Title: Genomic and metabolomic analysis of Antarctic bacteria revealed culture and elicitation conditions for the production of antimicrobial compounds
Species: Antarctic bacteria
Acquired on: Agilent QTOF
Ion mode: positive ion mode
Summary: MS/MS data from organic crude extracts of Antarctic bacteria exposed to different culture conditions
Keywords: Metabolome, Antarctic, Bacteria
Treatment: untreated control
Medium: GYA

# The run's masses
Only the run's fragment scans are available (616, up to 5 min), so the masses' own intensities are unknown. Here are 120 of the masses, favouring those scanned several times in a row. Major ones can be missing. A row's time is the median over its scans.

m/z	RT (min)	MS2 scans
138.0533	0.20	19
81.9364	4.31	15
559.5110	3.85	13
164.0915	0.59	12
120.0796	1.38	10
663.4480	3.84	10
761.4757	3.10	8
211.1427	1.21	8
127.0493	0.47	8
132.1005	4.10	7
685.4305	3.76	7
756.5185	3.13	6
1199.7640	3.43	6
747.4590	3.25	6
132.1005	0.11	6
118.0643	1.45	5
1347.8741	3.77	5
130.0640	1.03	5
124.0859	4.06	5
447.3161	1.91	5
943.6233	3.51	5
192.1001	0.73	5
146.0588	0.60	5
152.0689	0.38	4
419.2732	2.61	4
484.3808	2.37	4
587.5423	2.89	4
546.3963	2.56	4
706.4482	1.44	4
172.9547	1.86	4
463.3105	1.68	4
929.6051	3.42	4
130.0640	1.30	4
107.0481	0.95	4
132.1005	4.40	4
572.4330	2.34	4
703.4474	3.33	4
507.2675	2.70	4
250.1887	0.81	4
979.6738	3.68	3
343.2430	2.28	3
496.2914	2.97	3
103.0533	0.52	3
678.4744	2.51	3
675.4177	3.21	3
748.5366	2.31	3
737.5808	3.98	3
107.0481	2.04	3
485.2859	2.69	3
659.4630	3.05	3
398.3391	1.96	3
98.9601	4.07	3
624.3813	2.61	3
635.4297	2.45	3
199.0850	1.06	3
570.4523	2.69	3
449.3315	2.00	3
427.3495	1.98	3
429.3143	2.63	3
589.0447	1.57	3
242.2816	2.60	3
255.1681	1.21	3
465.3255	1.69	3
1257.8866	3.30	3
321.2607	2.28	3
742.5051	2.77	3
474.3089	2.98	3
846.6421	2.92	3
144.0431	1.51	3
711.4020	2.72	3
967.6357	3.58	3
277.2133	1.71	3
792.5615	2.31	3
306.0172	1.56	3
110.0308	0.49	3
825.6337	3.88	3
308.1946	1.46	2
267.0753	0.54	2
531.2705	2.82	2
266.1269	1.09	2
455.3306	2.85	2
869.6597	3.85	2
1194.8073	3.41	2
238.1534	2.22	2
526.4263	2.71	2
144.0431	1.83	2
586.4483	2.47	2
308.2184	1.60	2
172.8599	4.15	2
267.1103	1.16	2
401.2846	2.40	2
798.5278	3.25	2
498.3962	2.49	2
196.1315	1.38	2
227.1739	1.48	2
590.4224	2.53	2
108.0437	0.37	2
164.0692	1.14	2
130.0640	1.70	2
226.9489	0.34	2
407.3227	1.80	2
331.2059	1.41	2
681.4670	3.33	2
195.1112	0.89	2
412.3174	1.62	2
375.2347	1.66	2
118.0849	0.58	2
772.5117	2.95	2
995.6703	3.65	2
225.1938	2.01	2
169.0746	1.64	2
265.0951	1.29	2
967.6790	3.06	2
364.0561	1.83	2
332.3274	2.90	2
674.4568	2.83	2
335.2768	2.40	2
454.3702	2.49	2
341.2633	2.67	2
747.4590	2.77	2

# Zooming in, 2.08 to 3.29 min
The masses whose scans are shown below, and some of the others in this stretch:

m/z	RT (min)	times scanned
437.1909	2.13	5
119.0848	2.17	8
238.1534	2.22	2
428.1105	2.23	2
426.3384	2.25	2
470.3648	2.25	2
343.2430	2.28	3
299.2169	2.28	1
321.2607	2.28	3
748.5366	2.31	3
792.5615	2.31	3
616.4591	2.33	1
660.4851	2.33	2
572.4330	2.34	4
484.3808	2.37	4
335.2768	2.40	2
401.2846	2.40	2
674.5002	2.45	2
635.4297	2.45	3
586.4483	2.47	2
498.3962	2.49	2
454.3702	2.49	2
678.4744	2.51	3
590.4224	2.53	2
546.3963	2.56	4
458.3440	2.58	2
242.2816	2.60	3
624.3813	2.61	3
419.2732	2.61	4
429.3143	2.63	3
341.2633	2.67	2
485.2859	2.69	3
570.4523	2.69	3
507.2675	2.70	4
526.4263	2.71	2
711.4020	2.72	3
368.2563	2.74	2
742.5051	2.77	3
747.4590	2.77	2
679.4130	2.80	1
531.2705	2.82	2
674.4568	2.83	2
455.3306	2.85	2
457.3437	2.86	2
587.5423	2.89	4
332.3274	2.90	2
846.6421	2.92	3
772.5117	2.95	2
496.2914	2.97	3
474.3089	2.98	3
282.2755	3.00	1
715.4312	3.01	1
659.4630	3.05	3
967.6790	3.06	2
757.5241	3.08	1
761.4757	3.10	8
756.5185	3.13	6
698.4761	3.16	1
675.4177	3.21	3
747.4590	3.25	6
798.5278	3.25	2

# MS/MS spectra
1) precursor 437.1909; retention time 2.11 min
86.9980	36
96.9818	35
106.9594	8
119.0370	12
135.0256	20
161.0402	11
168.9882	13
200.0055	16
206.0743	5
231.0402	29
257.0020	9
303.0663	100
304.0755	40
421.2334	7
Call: Ion formula probably C24H30NaO6+. This ion alone may not settle the call.

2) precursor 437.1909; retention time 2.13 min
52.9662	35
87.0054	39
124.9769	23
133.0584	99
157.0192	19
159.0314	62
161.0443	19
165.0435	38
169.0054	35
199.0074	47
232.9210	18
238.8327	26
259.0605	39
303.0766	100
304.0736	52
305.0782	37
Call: Ion formula probably C24H30NaO6+. This ion alone may not settle the call.

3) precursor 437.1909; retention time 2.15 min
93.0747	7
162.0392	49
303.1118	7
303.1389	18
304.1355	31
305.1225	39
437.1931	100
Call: Ion formula probably C24H30NaO6+. This ion alone may not settle the call.

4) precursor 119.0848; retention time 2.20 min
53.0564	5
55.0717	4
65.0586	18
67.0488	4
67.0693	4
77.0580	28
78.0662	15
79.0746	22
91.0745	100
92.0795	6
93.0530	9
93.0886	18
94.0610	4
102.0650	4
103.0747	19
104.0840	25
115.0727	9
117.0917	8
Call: Ion formula C9H11+; adduct and structure open. A better scan would help confirm this. Some main peaks are unassigned, so the spectrum may be mixed.

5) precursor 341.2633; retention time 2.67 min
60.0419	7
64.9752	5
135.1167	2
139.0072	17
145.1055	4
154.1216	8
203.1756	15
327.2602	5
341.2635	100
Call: Ion formula C18H38NaO4+; adduct and structure open. This ion alone may not settle the call.

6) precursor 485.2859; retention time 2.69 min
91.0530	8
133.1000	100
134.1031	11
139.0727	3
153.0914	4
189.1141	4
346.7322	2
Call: Likely CCCc1ccc(C2OC(C(O)CO)C3OC(c4ccc(CCC)cc4)OC(CCC)C3O2)cc1 (C29H40O6, [M+H]+). Estimated probability 0.71. Likely class: Benzene and substituted derivatives.
Peak assignments:
- m/z 133.1000 C10H13+
- m/z 91.0530 C7H7+ benzyl/tropylium
Chance of each structure for C29H40O6 [M+H]+:
- CCCc1ccc(C2OC(C(O)CO)C3OC(c4ccc(CCC)cc4)OC(CCC)C3O2)cc1 (71%)
- none of these (29%)

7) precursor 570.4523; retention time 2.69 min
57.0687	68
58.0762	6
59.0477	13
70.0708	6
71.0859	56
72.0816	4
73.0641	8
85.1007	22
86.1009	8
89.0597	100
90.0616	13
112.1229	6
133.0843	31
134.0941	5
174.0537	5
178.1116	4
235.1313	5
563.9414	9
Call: [M+NH4]+ of C29H60O9; a weak lead is CCCCCCCCCCCCCOCCOCCOCCOCCOCCOCCOCCOCCO or something close to it. Estimated probability 0.51. Likely class: Organooxygen compounds.
Peak assignments:
- m/z 235.1313 C14H19O3+
- m/z 133.0843 C6H13O3+
- m/z 89.0597 C4H9O2+
- m/z 85.1007 C6H13+
- m/z 73.0641 C4H9O+
- m/z 71.0859 C5H11+
- m/z 59.0477 C3H7O+
- m/z 57.0687 C4H9+

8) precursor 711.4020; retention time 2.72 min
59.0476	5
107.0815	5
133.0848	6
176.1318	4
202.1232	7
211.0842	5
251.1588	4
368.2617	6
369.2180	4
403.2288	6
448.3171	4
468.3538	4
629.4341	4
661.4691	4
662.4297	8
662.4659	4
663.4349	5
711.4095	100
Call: Low-mass fragments fit 59.0476 C3H7O+.

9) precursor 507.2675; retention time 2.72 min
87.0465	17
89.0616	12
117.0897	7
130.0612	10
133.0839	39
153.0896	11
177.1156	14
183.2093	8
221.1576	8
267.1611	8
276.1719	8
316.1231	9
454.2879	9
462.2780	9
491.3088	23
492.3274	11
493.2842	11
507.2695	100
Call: Appears at about the same time as scan 6, and the two masses fit one molecule, C29H40O6, as [M+H]+ there and [M+Na]+ here. That would make the ion C29H40NaO6+.

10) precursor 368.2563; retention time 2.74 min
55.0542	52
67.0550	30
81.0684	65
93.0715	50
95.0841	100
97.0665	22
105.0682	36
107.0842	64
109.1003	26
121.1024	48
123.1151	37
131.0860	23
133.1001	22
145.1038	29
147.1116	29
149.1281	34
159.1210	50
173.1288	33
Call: Low-mass fragments fit 121.1024 C9H13+, 67.0550 C5H7+, 55.0542 C4H7+.

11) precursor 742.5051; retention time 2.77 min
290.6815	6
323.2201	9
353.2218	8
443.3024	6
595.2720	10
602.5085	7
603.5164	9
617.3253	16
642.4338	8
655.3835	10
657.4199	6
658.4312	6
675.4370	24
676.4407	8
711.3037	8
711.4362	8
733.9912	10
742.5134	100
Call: Ion formula probably C40H72NO11+. A better scan would help confirm this.

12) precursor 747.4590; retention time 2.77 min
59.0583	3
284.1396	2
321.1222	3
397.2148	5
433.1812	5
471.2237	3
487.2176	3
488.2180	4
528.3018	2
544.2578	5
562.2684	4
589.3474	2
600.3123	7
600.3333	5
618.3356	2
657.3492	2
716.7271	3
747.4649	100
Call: Ion formula probably C40H68NaO11+. A better scan would help confirm this. Estimated probability 0.85.
Peak assignments:
- m/z 747.4649 C40H68NaO11+ (precursor)
- m/z 471.2237 C23H35O10+
- m/z 433.1812 C21H30NaO8+
Chance of each structure for C40H68O11 [M+Na]+:
- Nigericin, COC1CC(CC2CCC(C)C(C(C)C(=O)O)O2)OC2(OC(C)(C3CCC(C)(C4OC(C5OC(O)(CO)C(C)CC5C)CC4C)O3)CC2C)C1C (34%)
- Abierixin, COC1CC(CC(O)CCC(C)C=C(C)C(=O)O)OC2(OC(C)(C3CCC(C)(C4OC(C5OC(O)(CO)C(C)CC5C)CC4C)O3)CC2C)C1C (11%)
- none of these (55%)

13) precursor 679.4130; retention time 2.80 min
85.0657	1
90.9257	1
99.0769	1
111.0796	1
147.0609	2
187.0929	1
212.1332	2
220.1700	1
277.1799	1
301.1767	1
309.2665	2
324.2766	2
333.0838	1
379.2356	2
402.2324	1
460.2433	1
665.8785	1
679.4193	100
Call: Ion formula probably C39H60NaO8+. This ion alone may not settle the call.

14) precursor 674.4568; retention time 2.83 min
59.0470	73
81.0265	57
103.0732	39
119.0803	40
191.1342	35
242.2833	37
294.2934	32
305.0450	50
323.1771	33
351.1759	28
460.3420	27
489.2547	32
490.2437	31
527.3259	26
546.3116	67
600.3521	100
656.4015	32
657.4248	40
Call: Ion formula C39H64NO8+; adduct and structure open. A better scan would help confirm this.

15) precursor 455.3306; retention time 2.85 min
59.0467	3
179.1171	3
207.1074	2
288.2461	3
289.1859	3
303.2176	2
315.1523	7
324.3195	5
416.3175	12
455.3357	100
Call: Ion formula probably C24H48NaO6+. A better scan would help confirm this.

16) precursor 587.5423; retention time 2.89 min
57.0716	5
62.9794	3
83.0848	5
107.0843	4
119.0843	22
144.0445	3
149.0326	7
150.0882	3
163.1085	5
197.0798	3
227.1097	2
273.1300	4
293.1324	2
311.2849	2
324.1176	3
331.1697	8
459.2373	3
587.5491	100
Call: Ion formula probably C36H72N2NaO2+. This ion alone may not settle the call.

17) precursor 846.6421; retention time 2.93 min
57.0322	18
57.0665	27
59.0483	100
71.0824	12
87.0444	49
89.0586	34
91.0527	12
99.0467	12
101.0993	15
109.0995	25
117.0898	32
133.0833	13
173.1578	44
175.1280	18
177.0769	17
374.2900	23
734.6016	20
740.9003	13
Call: Low-mass fragments fit 89.0586 C4H9O2+, 87.0444 C4H7O2+, 59.0483 C3H7O+, 57.0322 C3H5O+. Commonly read as 89.0586 (polyethylene glycol unit), though other structures fit.

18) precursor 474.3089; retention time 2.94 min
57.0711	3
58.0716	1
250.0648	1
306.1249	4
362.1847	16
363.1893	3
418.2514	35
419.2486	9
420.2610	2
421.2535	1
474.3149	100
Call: Ion formula probably C28H45NO3P+. Estimated probability 0.53.
Peak assignments:
- m/z 474.3149 C28H45NO3P+ (precursor)
- m/z 420.2610 C24H39NO3P+ (loss of C4H6)
- m/z 418.2514 C24H37NO3P+ (loss of C4H8)
- m/z 362.1847 C20H29NO3P+
- m/z 306.1249 C16H21NO3P+
- m/z 57.0711 C4H9+
Chance of each structure for C28H44NO3P [M+H]+:
- CC(C)(C)c1ccc(OP(N)(=O)Oc2ccc(C(C)(C)C)cc2C(C)(C)C)c(C(C)(C)C)c1 (in silico) (13%)
- none of these (87%)

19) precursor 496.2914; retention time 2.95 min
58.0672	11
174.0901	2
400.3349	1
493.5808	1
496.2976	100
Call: Ion formula probably C28H44NNaO3P+. This ion alone may not settle the call.

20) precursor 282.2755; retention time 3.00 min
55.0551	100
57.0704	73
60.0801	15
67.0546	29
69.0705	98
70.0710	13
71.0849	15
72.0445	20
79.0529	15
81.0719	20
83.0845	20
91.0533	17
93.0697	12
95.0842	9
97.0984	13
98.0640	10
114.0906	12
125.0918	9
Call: Likely formula C18H35NO ([M+H]+, ion C18H36NO+). A better scan would help confirm this. Estimated probability 0.73.
Peak assignments:
- m/z 114.0906 C6H12NO+
- m/z 95.0842 C7H11+
- m/z 93.0697 C7H9+
- m/z 91.0533 C7H7+
- m/z 83.0845 C6H11+
- m/z 79.0529 C6H7+
- m/z 72.0445 C3H6NO+
- m/z 71.0849 C5H11+
- m/z 69.0705 C5H9+
- m/z 67.0546 C5H7+
- m/z 60.0801 C3H10N+
- m/z 57.0704 C4H9+
- m/z 55.0551 C4H7+

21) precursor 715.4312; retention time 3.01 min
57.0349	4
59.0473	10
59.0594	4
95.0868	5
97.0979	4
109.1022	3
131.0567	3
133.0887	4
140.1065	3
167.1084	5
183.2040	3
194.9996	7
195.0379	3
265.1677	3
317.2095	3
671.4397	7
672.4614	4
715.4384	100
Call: Mass differences fit CO2 to 671.4397. Low-mass fragments fit 109.1022 C8H13+, 95.0868 C7H11+, 59.0594 C2H7N2+, 59.0473 C3H7O+, 57.0349 C3H5O+.

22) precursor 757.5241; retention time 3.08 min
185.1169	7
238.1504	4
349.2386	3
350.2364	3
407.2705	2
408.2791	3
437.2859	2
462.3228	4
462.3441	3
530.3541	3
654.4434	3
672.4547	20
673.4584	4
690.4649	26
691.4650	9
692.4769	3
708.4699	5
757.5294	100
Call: Ion formula probably C41H75NO9P+. The selected precursor is its M+1 isotope peak. Estimated probability 0.53.

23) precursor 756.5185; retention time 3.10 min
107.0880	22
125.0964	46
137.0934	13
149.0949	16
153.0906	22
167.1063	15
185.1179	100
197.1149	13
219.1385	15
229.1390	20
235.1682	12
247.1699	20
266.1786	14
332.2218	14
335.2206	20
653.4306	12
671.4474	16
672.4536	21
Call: Ion formula probably C41H75NO9P+. A better scan would help confirm this. Estimated probability 0.69.
Peak assignments:
- m/z 672.4536 C36H67NO8P+ (loss of C5H8O)
- m/z 653.4306 C40H62O5P+
- m/z 335.2206 C20H31O4+
- m/z 332.2218 C20H30NO3+
- m/z 247.1699 C16H23O2+
- m/z 235.1682 C15H23O2+
- m/z 219.1385 C14H19O2+
- m/z 197.1149 C11H17O3+
- m/z 185.1179 C10H17O3+
- m/z 167.1063 C10H15O2+
- m/z 153.0906 C9H13O2+
- m/z 149.0949 C10H13O+
- m/z 125.0964 C8H13O+

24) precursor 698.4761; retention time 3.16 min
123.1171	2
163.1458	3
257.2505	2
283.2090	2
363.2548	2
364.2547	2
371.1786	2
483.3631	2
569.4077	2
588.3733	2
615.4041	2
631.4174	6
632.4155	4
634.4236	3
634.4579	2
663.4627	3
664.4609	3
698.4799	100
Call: Mass differences fit CH2O2 + H2O to 634.4579. Low-mass fragments fit 123.1171 C9H15+.

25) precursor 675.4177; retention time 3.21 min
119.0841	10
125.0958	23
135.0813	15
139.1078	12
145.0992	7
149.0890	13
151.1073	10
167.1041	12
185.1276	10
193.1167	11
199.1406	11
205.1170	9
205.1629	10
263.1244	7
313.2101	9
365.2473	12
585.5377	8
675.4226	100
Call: Likely formula C40H60O7 ([M+Na]+, ion C40H60NaO7+). A better scan would help confirm this. Estimated probability 0.70.
Peak assignments:
- m/z 675.4226 C40H60NaO7+ (precursor)
- m/z 313.2101 C19H30NaO2+
- m/z 167.1041 C8H16NaO2+
- m/z 151.1073 C8H16NaO+
- m/z 139.1078 C7H16NaO+
- m/z 135.0813 C9H11O+
- m/z 125.0958 C8H13O+

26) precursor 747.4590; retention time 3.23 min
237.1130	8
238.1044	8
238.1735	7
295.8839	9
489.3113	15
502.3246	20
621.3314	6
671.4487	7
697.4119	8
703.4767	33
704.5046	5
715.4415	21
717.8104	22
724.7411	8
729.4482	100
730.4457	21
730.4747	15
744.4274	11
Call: Likely Nigericin, COC1CC(CC2CCC(C)C(C(C)C(=O)O)O2)OC2(OC(C)(C3CCC(C)(C4OC(C5OC(O)(CO)C(C)CC5C)CC4C)O3)CC2C)C1C (C40H68O11, [M+Na]+). Estimated probability 0.87.
Peak assignments:
- m/z 729.4482 C40H66NaO10+ (loss of H2O)
- m/z 715.4415 C39H64NaO10+ (loss of CH4O)
- m/z 703.4767 C39H68NaO9+ (loss of CO2)
- m/z 237.1130 C13H17O4+
Chance of each structure for C40H68O11 [M+Na]+:
- Nigericin, COC1CC(CC2CCC(C)C(C(C)C(=O)O)O2)OC2(OC(C)(C3CCC(C)(C4OC(C5OC(O)(CO)C(C)CC5C)CC4C)O3)CC2C)C1C (87%)
- none of these (13%)

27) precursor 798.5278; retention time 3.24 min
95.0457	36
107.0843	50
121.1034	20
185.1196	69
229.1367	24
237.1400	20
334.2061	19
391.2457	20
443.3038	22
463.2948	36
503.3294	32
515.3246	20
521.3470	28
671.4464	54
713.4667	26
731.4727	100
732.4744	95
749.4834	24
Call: Ion formula probably C43H76NO12+. A better scan would help confirm this. Estimated probability 0.82.
Peak assignments:
- m/z 749.4834 C42H69O11+
- m/z 731.4727 C42H67O10+
- m/z 671.4464 C40H63O8+
- m/z 521.3470 C30H49O7+
- m/z 515.3246 C27H47O9+
- m/z 391.2457 C23H35O5+
- m/z 107.0843 C8H11+

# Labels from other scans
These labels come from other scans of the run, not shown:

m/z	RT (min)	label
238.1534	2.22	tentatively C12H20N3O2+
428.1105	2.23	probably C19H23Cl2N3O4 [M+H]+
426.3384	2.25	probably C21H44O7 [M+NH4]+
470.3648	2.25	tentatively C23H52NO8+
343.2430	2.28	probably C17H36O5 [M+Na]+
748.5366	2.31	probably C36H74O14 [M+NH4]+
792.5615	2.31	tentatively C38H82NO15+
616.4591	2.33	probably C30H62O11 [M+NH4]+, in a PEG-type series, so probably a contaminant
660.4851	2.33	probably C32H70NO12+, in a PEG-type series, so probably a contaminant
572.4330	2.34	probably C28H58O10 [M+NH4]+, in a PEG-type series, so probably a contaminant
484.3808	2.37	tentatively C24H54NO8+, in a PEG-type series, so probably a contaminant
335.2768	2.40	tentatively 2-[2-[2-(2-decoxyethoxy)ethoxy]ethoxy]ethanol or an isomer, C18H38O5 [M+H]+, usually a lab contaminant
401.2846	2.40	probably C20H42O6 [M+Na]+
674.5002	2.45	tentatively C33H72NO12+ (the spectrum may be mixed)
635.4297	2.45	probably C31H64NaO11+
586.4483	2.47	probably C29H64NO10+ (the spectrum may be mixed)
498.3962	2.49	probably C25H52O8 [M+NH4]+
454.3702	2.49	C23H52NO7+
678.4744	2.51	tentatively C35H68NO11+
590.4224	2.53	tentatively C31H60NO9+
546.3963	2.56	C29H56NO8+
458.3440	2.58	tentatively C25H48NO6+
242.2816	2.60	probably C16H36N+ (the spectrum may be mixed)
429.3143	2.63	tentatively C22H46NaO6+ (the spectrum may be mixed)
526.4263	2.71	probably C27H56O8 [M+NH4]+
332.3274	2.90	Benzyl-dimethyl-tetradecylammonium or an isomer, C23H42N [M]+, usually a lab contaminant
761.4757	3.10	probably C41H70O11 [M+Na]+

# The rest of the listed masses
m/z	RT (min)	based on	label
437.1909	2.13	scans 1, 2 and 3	tentatively C24H30NaO6+
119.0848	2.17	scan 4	probably C9H11+ (the spectrum may be mixed)
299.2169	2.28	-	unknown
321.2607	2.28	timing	probably [M+H]+ of the molecule that gives 343.2430 (C17H36O5)
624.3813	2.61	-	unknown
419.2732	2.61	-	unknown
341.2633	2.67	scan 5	probably C18H38NaO4+
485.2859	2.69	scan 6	likely CCCc1ccc(C2OC(C(O)CO)C3OC(c4ccc(CCC)cc4)OC(CCC)C3O2)cc1, C29H40O6 [M+H]+
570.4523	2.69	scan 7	tentatively CCCCCCCCCCCCCOCCOCCOCCOCCOCCOCCOCCOCCO or an isomer, C29H60O9 [M+NH4]+, usually a lab contaminant
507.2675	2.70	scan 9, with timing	probably [M+Na]+ of the molecule that gives 485.2859 (C29H40O6)
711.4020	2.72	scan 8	unknown
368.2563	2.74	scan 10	unknown
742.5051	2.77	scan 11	tentatively C40H72NO11+
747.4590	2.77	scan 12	tentatively C40H68NaO11+
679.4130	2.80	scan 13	tentatively C39H60NaO8+
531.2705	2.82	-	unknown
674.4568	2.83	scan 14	probably C39H64NO8+
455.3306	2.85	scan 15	tentatively C24H48NaO6+
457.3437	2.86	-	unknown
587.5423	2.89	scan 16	tentatively C36H72N2NaO2+
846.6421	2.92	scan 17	unknown
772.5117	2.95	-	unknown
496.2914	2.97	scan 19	tentatively C28H44NNaO3P+
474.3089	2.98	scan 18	tentatively C28H45NO3P+
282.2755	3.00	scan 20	probably C18H35NO [M+H]+
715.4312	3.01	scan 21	unknown
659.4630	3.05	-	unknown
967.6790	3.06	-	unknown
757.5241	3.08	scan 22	perhaps an isotope peak of C41H75NO9P+
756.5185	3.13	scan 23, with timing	tentatively C41H75NO9P+, though it may just be [M+NH4]+ of the molecule that gives 761.4757 (C41H70O11)
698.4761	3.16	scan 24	unknown
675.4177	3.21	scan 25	probably C40H60O7 [M+Na]+
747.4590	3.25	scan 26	likely Nigericin, C40H68O11 [M+Na]+
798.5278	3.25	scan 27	tentatively C43H76NO12+

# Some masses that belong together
- At 2.28 min, 2 masses probably come from one molecule, C17H36O5: 343.2430 [M+Na]+ and 321.2607 [M+H]+.
- At 2.69 min, 2 masses probably come from one molecule, likely CCCc1ccc(C2OC(C(O)CO)C3OC(c4ccc(CCC)cc4)OC(CCC)C3O2)cc1 (C29H40O6): 485.2859 [M+H]+ and 507.2675 [M+Na]+.